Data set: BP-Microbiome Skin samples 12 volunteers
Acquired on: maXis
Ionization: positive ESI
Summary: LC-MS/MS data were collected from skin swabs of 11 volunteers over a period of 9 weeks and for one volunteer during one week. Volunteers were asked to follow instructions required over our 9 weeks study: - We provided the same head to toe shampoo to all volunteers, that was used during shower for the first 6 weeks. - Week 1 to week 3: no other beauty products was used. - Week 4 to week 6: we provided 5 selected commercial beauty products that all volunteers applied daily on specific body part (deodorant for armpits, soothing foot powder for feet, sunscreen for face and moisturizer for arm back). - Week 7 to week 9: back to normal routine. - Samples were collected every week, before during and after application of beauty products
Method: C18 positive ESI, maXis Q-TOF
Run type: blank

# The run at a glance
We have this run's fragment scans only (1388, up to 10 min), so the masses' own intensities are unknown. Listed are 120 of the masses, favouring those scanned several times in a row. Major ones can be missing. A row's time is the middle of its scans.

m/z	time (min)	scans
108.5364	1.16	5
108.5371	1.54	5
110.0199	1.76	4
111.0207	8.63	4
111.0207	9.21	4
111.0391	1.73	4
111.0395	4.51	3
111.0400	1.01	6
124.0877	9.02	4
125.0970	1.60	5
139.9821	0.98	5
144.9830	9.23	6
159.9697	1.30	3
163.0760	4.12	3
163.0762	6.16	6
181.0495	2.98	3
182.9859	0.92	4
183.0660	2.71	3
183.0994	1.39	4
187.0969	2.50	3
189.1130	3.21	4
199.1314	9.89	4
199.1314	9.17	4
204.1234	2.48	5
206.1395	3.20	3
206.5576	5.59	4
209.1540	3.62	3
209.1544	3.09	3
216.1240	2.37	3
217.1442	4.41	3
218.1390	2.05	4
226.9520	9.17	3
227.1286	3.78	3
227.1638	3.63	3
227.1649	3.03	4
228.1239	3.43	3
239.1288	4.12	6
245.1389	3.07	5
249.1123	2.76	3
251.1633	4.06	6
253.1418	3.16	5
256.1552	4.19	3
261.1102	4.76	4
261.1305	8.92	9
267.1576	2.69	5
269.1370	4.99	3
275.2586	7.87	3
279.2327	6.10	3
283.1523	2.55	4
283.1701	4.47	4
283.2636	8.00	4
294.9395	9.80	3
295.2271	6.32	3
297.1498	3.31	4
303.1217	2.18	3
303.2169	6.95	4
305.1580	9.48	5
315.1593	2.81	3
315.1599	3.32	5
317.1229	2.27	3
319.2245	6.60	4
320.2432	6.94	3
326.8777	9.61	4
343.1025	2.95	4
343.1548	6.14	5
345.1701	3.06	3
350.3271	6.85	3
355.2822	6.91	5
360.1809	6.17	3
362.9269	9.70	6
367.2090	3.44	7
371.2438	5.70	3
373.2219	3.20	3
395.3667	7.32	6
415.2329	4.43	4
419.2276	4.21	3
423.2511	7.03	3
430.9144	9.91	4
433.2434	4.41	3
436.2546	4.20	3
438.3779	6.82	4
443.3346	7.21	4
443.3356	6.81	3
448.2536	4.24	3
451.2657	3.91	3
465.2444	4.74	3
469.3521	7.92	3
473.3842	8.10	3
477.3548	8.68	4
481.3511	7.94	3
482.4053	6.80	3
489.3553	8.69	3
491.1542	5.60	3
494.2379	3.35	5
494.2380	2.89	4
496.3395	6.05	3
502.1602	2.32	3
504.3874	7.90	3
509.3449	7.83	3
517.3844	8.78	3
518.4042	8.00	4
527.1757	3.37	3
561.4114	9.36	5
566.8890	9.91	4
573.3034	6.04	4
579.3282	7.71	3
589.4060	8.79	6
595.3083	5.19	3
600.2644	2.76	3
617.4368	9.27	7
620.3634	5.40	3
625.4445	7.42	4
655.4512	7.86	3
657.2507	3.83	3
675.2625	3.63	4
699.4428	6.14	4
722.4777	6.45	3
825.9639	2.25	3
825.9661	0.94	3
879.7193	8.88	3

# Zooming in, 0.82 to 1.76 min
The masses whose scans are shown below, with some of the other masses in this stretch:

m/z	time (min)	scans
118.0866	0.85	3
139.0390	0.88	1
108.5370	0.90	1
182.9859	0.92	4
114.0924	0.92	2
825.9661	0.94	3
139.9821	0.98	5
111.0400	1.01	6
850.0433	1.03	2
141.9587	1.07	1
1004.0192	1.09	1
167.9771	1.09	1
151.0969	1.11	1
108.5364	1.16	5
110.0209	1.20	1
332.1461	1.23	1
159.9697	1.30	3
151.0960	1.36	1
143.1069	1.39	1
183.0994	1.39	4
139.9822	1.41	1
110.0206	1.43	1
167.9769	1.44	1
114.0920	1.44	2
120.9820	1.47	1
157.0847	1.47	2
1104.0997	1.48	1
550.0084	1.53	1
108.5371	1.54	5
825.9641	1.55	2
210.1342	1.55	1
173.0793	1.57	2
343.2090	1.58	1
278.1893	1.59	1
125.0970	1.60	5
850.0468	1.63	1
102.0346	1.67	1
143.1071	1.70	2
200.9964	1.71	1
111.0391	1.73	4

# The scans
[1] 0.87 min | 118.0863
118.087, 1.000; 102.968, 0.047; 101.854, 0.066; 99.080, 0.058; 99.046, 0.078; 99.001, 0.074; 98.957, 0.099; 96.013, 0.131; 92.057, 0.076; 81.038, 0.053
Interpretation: Best ion formula, uncertain: C5H12NO2+.

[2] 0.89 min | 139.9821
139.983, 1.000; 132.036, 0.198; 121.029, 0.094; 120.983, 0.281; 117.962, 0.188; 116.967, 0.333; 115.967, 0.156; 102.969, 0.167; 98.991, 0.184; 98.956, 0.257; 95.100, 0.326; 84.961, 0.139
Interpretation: Likely inorganic or metal-containing ion. A better scan would help confirm this.

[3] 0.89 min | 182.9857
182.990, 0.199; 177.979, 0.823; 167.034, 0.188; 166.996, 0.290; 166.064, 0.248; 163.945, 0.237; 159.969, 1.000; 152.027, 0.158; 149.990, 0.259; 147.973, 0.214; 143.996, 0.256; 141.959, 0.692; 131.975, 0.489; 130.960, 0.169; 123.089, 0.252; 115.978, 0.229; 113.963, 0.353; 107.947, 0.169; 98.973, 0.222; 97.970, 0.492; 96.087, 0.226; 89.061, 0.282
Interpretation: Likely inorganic or metal-containing ion. A better scan would help confirm this.

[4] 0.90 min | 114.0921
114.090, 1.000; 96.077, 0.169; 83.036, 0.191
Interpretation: Ion formula C6H12NO+; adduct and structure open.

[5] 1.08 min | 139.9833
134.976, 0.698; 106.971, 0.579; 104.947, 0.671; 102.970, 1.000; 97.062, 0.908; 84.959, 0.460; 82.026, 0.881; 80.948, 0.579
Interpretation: Likely inorganic or metal-containing ion. A better scan would help confirm this.

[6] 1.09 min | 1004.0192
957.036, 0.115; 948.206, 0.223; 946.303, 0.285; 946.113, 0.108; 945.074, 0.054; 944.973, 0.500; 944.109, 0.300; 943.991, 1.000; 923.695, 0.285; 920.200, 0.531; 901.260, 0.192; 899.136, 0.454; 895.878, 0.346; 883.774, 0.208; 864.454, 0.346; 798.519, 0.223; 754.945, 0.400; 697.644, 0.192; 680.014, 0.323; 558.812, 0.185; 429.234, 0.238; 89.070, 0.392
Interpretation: Precursor loses C2H4O2 to 943.991. By mass alone: 89.070 C3H9N2O+. No formula scored well. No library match.

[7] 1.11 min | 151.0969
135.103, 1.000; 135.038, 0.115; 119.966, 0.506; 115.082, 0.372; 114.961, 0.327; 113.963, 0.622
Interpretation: Best ion formula, uncertain: C6H15O4+. A better scan would help confirm this. Much of the strong signal is not assigned to this ion.

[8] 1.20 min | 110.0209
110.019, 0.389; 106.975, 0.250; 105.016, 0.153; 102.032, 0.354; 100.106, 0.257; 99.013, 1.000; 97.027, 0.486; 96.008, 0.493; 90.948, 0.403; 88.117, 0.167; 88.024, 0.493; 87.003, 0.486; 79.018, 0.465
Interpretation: No formula scored well. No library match.

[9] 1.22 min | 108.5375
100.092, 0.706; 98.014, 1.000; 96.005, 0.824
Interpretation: Likely inorganic or metal-containing ion. A better scan would help confirm this.

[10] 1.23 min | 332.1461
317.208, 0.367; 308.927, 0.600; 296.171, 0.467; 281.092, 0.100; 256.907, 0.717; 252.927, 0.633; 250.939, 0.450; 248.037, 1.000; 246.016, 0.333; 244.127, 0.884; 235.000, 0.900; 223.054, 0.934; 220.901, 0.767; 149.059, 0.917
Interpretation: Best ion formula, uncertain: C18H22NO5+. A better scan would help confirm this. Much of the strong signal is not assigned to this ion.

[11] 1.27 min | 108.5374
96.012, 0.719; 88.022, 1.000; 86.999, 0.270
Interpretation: Likely inorganic or metal-containing ion. A better scan would help confirm this.

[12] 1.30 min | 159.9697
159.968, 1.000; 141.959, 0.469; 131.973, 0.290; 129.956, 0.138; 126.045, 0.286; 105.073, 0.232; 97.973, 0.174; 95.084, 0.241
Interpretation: Best ion formula, uncertain: C4H2NO4S+. A better scan would help confirm this.

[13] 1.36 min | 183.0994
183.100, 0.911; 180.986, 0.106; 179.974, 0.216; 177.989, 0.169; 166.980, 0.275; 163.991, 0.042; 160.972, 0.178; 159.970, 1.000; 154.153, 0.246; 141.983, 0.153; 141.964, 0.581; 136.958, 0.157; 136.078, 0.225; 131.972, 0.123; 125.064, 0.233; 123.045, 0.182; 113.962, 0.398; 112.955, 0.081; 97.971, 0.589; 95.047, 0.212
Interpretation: Likely inorganic or metal-containing ion. A better scan would help confirm this.

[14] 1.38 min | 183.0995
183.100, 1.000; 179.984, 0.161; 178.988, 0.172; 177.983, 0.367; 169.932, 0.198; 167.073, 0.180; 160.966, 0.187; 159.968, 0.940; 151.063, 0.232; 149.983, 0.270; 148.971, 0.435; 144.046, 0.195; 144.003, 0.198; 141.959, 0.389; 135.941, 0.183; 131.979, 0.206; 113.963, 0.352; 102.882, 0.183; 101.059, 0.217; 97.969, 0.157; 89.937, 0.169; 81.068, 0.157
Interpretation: Likely inorganic or metal-containing ion. A better scan would help confirm this.

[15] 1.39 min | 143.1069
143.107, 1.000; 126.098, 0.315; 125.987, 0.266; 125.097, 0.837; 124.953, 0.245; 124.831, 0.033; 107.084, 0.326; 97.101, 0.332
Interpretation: Ion C8H15O2+, likely [M+H]+ of C8H14O2; structure open. A better scan would help confirm this.
Structure candidates for C8H14O2 [M+H]+, most likely first: 0.07 CCCC1CCCC(=O)O1 | 0.03 gamma-Octanolactone, CCCCC1CCC(=O)O1 | 0.03 4-hydroxy-6-methylhept-3-en-2-one, CC(=O)C=C(O)CC(C)C | 0.87 something else
Peaks: 97.101 C7H13+ | 125.097 C8H13O+ | 143.107 C8H15O2+ (precursor)

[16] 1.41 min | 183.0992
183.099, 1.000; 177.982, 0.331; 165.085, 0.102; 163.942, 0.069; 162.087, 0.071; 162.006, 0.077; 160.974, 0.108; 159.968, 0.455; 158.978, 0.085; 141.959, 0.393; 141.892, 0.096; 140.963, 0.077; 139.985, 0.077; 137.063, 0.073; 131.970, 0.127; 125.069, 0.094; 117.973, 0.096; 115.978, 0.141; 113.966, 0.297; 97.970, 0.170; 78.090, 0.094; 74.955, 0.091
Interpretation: Likely inorganic or metal-containing ion.

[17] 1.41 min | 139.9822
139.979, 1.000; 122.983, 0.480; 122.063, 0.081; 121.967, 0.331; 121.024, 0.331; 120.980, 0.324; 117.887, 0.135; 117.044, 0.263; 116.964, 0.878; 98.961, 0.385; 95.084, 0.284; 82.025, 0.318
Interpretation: Likely inorganic or metal-containing ion. A better scan would help confirm this.

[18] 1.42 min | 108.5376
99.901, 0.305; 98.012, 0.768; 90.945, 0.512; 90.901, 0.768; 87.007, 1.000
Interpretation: Likely inorganic or metal-containing ion. A better scan would help confirm this.

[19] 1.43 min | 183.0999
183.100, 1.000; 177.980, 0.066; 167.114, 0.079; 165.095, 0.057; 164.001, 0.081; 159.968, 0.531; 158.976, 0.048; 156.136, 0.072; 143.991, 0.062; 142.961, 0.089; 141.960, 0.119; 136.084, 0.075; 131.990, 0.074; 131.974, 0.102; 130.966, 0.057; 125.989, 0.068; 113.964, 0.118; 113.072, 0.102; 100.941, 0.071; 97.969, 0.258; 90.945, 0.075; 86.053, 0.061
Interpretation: Likely inorganic or metal-containing ion. A better scan would help confirm this.

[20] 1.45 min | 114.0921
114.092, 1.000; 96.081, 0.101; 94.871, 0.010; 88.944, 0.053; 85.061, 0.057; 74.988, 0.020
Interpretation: Ion C6H12NO+, likely [M+H]+ of C6H11NO; structure open.

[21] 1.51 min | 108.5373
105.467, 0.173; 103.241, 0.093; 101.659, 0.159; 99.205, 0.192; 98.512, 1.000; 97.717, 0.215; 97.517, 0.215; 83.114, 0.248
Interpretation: Likely inorganic or metal-containing ion. A better scan would help confirm this.

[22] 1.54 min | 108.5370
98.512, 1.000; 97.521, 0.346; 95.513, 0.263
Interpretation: Likely inorganic or metal-containing ion. A better scan would help confirm this.

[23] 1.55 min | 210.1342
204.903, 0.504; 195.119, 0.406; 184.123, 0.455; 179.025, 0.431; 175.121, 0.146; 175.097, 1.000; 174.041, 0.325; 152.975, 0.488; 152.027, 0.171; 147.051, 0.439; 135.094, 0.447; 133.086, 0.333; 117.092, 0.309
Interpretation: Best ion formula, uncertain: C8H20NO5+. A better scan would help confirm this. Much of the strong signal is not assigned to this ion.

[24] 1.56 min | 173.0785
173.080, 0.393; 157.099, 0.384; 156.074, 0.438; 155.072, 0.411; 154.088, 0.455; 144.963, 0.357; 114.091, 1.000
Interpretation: Ion formula C6H14NaO4+; adduct and structure open. Another ion of the same compound would help confirm this. Much of the strong signal is not assigned to this ion.

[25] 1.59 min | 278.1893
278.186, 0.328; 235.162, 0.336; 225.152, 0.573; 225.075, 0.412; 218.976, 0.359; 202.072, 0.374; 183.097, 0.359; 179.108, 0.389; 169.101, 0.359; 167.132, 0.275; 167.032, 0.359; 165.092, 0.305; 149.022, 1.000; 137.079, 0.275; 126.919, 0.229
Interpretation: Best ion formula, uncertain: C20H24N+. A better scan would help confirm this. Much of the strong signal is not assigned to this ion.

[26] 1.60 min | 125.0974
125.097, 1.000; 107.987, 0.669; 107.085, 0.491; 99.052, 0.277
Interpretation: Best ion formula, uncertain: C8H13O+. A better scan would help confirm this.

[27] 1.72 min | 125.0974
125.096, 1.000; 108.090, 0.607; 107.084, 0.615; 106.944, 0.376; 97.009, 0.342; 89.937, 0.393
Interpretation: Best ion formula, uncertain: C8H13O+. Another ion of the same compound would help confirm this.

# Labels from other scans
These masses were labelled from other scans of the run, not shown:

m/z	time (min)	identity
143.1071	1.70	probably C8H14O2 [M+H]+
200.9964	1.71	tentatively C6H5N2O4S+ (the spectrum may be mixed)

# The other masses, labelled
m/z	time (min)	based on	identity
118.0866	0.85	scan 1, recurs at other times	tentatively C5H12NO2+ (perhaps background, or a peak's tail)
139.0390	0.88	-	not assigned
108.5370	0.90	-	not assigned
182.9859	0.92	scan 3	probably an inorganic or metal-containing ion
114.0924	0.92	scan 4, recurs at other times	probably C6H12NO+ (perhaps background, or a peak's tail)
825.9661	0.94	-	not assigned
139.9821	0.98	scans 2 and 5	probably an inorganic or metal-containing ion
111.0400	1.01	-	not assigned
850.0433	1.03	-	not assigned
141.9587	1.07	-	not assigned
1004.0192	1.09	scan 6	not assigned
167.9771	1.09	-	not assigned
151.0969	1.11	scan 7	tentatively C6H15O4+ (the spectrum may be mixed)
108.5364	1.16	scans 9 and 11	probably an inorganic or metal-containing ion
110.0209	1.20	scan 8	not assigned
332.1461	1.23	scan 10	tentatively C18H22NO5+ (the spectrum may be mixed)
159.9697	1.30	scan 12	tentatively C4H2NO4S+
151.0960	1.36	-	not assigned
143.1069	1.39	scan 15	probably C8H14O2 [M+H]+
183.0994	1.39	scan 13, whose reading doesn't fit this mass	not assigned
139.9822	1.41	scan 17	probably an inorganic or metal-containing ion
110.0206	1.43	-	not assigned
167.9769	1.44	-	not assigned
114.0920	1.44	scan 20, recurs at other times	probably C6H11NO [M+H]+ (perhaps background, or a peak's tail)
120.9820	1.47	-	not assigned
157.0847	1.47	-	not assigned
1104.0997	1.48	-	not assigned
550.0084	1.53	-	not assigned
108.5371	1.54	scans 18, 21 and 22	probably an inorganic or metal-containing ion
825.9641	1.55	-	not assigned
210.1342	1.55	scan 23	tentatively C8H20NO5+ (the spectrum may be mixed)
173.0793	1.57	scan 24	probably C6H14NaO4+ (the spectrum may be mixed)
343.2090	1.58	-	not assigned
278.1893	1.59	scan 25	tentatively C20H24N+ (the spectrum may be mixed)
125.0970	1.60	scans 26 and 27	tentatively C8H13O+
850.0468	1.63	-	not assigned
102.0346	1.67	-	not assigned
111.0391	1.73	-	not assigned